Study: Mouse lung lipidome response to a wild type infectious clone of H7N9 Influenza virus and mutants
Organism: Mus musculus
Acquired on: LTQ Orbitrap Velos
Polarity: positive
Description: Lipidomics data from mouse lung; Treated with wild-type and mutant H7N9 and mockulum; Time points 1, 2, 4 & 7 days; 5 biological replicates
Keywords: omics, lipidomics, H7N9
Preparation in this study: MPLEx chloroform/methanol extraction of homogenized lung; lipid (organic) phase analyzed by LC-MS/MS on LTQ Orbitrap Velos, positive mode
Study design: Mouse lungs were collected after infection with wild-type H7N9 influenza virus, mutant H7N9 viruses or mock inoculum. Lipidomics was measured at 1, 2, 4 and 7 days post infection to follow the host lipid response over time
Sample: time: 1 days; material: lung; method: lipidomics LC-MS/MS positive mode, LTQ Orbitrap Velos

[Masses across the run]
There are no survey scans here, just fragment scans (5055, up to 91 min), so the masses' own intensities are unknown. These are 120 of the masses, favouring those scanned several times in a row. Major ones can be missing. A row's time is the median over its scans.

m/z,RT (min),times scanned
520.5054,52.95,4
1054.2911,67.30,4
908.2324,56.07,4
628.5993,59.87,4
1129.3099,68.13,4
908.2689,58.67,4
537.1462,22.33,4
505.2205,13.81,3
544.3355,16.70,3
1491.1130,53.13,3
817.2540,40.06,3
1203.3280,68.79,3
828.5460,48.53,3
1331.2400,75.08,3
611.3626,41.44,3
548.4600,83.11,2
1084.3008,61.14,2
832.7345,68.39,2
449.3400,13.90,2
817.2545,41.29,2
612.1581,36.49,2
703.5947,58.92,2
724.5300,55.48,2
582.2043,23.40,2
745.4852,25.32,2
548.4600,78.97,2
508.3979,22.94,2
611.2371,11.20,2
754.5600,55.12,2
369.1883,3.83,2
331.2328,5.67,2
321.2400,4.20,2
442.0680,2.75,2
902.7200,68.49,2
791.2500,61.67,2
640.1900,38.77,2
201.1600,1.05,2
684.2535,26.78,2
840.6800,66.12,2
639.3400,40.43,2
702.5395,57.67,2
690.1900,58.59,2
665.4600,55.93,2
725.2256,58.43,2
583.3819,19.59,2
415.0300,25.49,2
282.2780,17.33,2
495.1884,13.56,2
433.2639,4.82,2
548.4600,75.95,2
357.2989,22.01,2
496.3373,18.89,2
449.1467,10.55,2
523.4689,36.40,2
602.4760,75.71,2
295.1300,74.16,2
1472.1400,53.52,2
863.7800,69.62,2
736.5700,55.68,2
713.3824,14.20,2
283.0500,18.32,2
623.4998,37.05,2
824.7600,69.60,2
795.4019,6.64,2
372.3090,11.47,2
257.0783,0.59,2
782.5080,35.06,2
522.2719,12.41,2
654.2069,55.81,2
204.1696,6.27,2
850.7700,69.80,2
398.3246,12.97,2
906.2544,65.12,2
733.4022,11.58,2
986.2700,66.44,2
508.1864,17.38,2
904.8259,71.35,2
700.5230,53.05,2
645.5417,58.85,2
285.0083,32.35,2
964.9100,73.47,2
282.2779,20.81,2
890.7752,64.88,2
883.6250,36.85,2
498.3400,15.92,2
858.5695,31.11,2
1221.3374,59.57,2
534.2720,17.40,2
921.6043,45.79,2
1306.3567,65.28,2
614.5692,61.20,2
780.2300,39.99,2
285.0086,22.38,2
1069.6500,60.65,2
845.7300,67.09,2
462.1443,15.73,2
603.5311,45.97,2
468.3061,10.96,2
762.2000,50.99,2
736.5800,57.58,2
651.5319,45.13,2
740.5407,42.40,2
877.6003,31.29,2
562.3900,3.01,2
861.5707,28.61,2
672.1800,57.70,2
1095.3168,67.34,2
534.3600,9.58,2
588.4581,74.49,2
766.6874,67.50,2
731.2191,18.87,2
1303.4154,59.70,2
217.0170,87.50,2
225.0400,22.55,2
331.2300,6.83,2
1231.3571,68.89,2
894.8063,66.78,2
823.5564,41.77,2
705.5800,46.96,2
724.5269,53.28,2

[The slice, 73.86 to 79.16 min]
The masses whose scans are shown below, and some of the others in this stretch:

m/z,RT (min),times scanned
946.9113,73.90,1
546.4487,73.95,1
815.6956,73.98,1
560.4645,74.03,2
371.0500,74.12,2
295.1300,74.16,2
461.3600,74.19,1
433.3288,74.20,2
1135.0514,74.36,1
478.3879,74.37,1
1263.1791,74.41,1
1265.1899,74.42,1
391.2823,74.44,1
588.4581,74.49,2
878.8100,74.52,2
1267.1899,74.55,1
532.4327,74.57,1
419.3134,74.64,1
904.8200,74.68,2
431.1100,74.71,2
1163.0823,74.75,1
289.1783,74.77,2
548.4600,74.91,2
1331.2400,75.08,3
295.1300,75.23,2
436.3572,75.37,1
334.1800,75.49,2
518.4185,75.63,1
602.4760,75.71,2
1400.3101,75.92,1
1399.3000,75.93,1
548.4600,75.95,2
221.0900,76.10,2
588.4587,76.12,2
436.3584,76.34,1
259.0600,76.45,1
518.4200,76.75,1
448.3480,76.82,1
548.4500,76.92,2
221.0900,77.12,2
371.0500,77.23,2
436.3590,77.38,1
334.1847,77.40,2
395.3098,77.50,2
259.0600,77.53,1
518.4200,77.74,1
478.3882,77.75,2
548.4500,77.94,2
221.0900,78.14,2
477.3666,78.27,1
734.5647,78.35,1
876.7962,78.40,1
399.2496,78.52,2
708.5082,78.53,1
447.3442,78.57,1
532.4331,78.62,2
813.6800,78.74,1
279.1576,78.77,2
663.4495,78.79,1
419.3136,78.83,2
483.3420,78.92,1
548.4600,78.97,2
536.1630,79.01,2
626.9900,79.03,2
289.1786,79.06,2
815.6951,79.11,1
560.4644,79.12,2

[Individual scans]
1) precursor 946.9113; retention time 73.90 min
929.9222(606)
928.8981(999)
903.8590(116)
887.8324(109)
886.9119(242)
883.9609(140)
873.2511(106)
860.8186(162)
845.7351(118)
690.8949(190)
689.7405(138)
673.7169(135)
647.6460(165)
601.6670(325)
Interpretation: [M+H]+ of C61H119NO5; a weak lead is CCCCCCCCC=CCCCCCCCC(=O)OCCCCCCCCCCCCCCCCCCCCCCCC(=O)NC(CO)C(O)CCCCCCCCCCCCCCCC or something close to it.

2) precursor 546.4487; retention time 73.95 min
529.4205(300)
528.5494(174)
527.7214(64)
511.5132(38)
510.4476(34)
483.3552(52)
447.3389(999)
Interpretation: Ion formula probably C34H60NO4+. Much of the strong signal is not assigned to this ion.

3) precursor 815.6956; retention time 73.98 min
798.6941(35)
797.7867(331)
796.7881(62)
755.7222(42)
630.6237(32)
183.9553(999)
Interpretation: Ion formula probably C47H96N2O6P+.

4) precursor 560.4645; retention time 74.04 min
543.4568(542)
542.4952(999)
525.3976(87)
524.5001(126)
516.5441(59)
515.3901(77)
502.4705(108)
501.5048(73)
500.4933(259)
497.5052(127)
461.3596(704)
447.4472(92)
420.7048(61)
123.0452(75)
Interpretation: Composition C35H62NO4+; not identified further. This scan alone may not settle the call. Much of the strong signal is not assigned to this ion.

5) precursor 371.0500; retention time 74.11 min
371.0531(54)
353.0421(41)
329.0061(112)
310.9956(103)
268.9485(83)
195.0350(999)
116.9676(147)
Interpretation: Tentative formulas, best first: C15H16FN2O4S2+, score 0.36. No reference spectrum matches.

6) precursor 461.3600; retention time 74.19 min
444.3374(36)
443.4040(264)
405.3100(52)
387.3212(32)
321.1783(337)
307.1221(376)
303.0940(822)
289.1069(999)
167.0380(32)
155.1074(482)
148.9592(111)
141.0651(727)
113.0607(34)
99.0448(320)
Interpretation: Composition C29H49O4+; not identified further. This scan alone may not settle the call. Much of the strong signal is not assigned to this ion.

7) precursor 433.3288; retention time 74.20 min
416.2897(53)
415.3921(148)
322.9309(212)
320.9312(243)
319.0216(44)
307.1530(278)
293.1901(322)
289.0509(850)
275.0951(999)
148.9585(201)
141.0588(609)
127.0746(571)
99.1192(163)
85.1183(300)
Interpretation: Ion formula probably C27H45O4+. Much of the strong signal is not assigned to this ion.

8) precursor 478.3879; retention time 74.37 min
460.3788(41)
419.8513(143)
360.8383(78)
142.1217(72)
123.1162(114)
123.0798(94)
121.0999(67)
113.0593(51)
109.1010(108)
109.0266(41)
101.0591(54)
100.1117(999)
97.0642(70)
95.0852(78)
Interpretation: Low-mass fragments fit 123.1162 C9H15+, 121.0999 C9H13+, 109.1010 C8H13+, 100.1117 C6H14N+, 95.0852 C7H11+. Tentative formulas, best first: C29H52NO4+, score 0.85. The first would be C29H51NO4 as [M+H]+. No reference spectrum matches.

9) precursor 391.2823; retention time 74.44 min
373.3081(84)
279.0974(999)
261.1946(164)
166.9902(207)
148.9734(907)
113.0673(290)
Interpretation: Ion formula probably C24H39O4+. This scan alone may not settle the call. Much of the strong signal is not assigned to this ion.

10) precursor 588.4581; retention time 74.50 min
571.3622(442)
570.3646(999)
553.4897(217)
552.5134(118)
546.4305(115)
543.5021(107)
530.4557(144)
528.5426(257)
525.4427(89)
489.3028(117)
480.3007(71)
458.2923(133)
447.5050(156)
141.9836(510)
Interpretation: Ion formula probably C36H62NO5+. This scan alone may not settle the call. Much of the strong signal is not assigned to this ion.

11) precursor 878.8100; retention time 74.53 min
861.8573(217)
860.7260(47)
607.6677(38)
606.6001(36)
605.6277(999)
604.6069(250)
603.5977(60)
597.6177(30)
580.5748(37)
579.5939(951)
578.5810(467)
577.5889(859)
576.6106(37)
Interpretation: Ion formula probably C55H108NO6+. This scan alone may not settle the call.

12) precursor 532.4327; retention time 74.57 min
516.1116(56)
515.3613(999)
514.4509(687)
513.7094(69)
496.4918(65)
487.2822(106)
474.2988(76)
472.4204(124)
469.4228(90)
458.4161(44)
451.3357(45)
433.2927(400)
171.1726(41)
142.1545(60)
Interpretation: Ion formula probably C33H58NO4+. This scan alone may not settle the call. Much of the strong signal is not assigned to this ion.

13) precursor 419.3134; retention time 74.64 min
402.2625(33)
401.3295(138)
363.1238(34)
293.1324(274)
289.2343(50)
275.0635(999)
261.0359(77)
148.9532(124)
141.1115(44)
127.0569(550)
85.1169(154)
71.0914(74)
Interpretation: Composition C26H43O4+; not identified further. This scan alone may not settle the call. Much of the strong signal is not assigned to this ion.

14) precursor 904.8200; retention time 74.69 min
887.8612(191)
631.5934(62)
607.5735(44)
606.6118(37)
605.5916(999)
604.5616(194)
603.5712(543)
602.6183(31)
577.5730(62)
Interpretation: Ion formula probably C57H108NO6+. What was isolated is the M+2 isotope of that ion.

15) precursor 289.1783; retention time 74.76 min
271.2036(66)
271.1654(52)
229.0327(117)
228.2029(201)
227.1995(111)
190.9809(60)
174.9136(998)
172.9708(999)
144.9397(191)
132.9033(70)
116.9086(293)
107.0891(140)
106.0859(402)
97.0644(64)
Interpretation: Ion formula probably C18H25O3+. This spectrum alone may not be enough to confirm it. Much of the strong signal is not assigned to this ion.

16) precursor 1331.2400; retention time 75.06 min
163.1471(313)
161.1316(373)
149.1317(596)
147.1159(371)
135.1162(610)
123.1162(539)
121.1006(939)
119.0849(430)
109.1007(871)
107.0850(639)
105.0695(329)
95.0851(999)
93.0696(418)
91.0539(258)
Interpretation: Low-mass fragments fit 135.1162 C10H15+, 121.1006 C9H13+, 109.1007 C8H13+, 107.0850 C8H11+, 95.0851 C7H11+. Formula: undetermined. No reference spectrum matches.

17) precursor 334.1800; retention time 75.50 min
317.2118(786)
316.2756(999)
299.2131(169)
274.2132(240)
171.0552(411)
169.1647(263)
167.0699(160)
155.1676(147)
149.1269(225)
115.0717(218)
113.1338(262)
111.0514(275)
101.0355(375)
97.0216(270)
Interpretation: Formula: undetermined. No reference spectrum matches.

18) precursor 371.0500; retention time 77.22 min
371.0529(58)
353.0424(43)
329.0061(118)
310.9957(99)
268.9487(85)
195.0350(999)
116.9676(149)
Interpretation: Tentative formulas, best first: C15H16FN2O4S2+, score 0.36. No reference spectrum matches.

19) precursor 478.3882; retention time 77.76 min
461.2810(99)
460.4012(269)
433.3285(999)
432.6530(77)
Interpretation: Tentative formulas, best first: C29H52NO4+, score 0.21. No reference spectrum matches.

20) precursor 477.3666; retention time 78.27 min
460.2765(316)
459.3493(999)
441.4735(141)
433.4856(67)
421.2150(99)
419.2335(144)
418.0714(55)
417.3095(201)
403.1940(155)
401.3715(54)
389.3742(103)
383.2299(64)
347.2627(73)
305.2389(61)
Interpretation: Ion formula probably C28H49N2O4+.

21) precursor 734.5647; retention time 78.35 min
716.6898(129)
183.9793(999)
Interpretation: Tentative formulas, best first: C40H81NO8P+, score 0.54. The first would be C40H80NO8P as [M+H]+. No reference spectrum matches.

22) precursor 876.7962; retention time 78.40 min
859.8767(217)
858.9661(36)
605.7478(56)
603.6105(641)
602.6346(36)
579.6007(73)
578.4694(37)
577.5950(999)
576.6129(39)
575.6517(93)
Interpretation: Ion formula probably C55H106NO6+. This scan alone may not settle the call.

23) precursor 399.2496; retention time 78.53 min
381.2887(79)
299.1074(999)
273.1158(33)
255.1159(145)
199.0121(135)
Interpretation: Composition C18H40O7P+; not identified further. This scan alone may not settle the call. Much of the strong signal is not assigned to this ion.

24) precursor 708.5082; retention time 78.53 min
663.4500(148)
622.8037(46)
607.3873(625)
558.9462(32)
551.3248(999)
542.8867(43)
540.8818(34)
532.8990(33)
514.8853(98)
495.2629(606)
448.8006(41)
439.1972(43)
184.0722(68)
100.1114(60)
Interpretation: Mass differences fit C2H7N to 663.4500. Low-mass fragments fit 100.1114 C6H14N+. Formula: undetermined. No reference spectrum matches.

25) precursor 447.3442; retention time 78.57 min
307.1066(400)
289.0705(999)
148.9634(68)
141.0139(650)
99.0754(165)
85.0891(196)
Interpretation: Ion formula probably C28H47O4+. This scan alone may not settle the call. Much of the strong signal is not assigned to this ion.

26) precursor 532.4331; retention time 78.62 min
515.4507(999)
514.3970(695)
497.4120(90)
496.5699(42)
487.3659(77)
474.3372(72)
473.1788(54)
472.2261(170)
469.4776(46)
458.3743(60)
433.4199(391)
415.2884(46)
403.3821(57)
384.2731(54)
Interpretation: Ion formula probably C33H58NO4+. This scan alone may not settle the call.

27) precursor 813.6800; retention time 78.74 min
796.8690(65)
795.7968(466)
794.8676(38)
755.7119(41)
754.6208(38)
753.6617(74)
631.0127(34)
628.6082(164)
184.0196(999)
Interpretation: Ion formula probably C47H94N2O6P+. This scan alone may not settle the call.

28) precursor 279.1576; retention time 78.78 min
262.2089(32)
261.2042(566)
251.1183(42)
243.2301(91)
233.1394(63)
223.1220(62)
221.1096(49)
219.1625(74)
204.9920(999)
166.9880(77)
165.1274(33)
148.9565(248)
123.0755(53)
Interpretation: Composition C16H23O4+; not identified further. This scan alone may not settle the call. Much of the strong signal is not assigned to this ion.

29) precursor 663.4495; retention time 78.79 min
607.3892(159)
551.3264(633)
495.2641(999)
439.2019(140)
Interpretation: Mass differences fit C4H8 to 607.3892. [M+H]+ of C42H63O4P, probably Tris(2,4-di-tert-butylphenyl)phosphate, CC(C)(C)c1ccc(OP(=O)(Oc2ccc(C(C)(C)C)cc2C(C)(C)C)Oc2ccc(C(C)(C)C)cc2C(C)(C)C)c(C(C)(C)C)c1. Estimated probability 0.80.
Possible structures for C42H63O4P [M+H]+ (probability): Tris(2,4-di-tert-butylphenyl)phosphate, CC(C)(C)c1ccc(OP(=O)(Oc2ccc(C(C)(C)C)cc2C(C)(C)C)Oc2ccc(C(C)(C)C)cc2C(C)(C)C)c(C(C)(C)C)c1, p=80%; tris(3,5-ditert-butylphenyl) phosphate, CC(C)(C)c1cc(OP(=O)(Oc2cc(C(C)(C)C)cc(C(C)(C)C)c2)Oc2cc(C(C)(C)C)cc(C(C)(C)C)c2)cc(C(C)(C)C)c1, p=4%; not listed, p=16%

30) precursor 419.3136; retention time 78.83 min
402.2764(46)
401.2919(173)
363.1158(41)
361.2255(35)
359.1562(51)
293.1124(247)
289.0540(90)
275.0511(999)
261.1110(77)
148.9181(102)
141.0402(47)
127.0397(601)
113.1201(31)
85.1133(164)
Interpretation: Ion formula probably C26H43O4+. This scan alone may not settle the call. Much of the strong signal is not assigned to this ion.

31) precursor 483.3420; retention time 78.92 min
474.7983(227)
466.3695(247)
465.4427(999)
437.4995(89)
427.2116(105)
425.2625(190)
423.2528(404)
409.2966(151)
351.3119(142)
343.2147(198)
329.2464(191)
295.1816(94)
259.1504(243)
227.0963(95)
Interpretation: Ion formula probably C29H48NaO4+. Another ion of the same compound would help confirm this.

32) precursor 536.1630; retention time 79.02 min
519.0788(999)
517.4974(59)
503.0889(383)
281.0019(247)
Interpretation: Likely siloxane background ion. This scan alone may not settle the call. Estimated probability 0.93.

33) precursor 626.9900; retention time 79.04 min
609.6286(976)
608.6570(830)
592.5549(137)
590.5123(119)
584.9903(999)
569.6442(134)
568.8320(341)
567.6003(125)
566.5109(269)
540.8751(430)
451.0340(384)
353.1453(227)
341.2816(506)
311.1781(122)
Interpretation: Likely inorganic or metal-containing ion. This scan alone may not settle the call. Estimated probability 0.78.

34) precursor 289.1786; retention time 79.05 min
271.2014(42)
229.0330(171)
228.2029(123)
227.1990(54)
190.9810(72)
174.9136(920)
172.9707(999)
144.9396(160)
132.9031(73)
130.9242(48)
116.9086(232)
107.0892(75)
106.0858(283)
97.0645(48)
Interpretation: Ion formula probably C18H25O3+. This scan alone may not settle the call. Much of the strong signal is not assigned to this ion.

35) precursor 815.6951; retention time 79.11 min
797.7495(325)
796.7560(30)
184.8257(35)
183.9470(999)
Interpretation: Ion formula probably C47H96N2O6P+. This scan alone may not settle the call. Much of the strong signal is not assigned to this ion.

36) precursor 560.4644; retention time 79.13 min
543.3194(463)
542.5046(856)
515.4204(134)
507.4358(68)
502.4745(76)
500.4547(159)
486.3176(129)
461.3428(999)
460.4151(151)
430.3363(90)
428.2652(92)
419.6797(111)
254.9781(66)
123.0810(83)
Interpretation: Ion formula probably C35H62NO4+. This scan alone may not settle the call. Much of the strong signal is not assigned to this ion.

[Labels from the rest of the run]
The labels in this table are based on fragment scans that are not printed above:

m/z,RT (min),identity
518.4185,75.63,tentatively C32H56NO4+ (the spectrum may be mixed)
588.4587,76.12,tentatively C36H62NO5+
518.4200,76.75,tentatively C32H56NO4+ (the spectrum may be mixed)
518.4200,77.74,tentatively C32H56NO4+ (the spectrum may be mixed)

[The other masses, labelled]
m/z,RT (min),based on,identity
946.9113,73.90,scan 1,"tentatively CCCCCCCCC=CCCCCCCCC(=O)OCCCCCCCCCCCCCCCCCCCCCCCC(=O)NC(CO)C(O)CCCCCCCCCCCCCCCC or an isomer, C61H119NO5 [M+H]+"
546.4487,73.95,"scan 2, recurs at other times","tentatively C34H60NO4+ (the spectrum may be mixed) (perhaps background, or a peak's tail)"
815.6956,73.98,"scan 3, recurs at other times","tentatively C47H96N2O6P+ (perhaps background, or a peak's tail)"
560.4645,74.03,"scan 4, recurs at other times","probably C35H62NO4+ (the spectrum may be mixed) (perhaps background, or a peak's tail)"
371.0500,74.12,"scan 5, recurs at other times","unassigned (perhaps background, or a peak's tail)"
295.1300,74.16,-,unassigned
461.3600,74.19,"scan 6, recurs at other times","probably C29H49O4+ (the spectrum may be mixed) (perhaps background, or a peak's tail)"
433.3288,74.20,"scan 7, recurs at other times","tentatively C27H45O4+ (the spectrum may be mixed) (perhaps background, or a peak's tail)"
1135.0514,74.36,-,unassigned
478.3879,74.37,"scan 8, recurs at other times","unassigned (perhaps background, or a peak's tail)"
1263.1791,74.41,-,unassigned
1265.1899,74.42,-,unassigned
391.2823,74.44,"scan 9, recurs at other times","tentatively C24H39O4+ (the spectrum may be mixed) (perhaps background, or a peak's tail)"
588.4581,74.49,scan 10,tentatively C36H62NO5+ (the spectrum may be mixed)
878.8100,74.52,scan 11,tentatively C55H108NO6+
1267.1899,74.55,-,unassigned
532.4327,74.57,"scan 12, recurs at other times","tentatively C33H58NO4+ (the spectrum may be mixed) (perhaps background, or a peak's tail)"
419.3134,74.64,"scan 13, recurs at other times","probably C26H43O4+ (the spectrum may be mixed) (perhaps background, or a peak's tail)"
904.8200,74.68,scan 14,perhaps an isotope peak of C57H108NO6+
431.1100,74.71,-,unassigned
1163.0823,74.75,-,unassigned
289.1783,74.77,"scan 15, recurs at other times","tentatively C18H25O3+ (the spectrum may be mixed) (perhaps background, or a peak's tail)"
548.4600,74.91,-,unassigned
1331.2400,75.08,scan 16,unassigned
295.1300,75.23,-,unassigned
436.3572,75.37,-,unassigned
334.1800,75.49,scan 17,unassigned
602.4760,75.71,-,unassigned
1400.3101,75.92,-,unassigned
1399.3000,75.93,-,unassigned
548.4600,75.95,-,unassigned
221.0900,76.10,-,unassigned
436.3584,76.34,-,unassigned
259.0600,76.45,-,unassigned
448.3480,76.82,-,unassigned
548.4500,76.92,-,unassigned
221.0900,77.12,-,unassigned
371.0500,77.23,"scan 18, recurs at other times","unassigned (perhaps background, or a peak's tail)"
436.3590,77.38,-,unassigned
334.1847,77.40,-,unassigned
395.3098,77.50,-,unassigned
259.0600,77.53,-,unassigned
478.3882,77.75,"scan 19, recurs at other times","unassigned (perhaps background, or a peak's tail)"
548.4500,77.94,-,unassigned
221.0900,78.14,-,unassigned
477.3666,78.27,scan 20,tentatively C28H49N2O4+
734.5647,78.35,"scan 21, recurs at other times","unassigned (perhaps background, or a peak's tail)"
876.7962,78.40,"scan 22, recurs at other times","tentatively C55H106NO6+ (perhaps background, or a peak's tail)"
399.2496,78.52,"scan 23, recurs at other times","probably C18H40O7P+ (the spectrum may be mixed) (perhaps background, or a peak's tail)"
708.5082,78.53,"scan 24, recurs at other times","unassigned (perhaps background, or a peak's tail)"
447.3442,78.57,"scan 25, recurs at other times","tentatively C28H47O4+ (the spectrum may be mixed) (perhaps background, or a peak's tail)"
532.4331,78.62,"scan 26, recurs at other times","tentatively C33H58NO4+ (perhaps background, or a peak's tail)"
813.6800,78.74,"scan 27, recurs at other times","tentatively C47H94N2O6P+ (perhaps background, or a peak's tail)"
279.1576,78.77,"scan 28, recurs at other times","probably C16H23O4+ (the spectrum may be mixed) (perhaps background, or a peak's tail)"
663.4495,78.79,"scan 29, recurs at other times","likely Tris(2,4-di-tert-butylphenyl)phosphate, C42H63O4P [M+H]+, usually a lab contaminant (perhaps background, or a peak's tail)"
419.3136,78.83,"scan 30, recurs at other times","tentatively C26H43O4+ (the spectrum may be mixed) (perhaps background, or a peak's tail)"
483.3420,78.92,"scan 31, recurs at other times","tentatively C29H48NaO4+ (perhaps background, or a peak's tail)"
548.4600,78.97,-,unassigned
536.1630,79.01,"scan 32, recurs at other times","probably a siloxane background ion (perhaps background, or a peak's tail)"
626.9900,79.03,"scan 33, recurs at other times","probably an inorganic or metal-containing ion (perhaps background, or a peak's tail)"
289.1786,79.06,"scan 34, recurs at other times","tentatively C18H25O3+ (the spectrum may be mixed) (perhaps background, or a peak's tail)"
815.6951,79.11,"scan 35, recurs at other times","tentatively C47H96N2O6P+ (the spectrum may be mixed) (perhaps background, or a peak's tail)"
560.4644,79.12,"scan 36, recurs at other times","tentatively C35H62NO4+ (the spectrum may be mixed) (perhaps background, or a peak's tail)"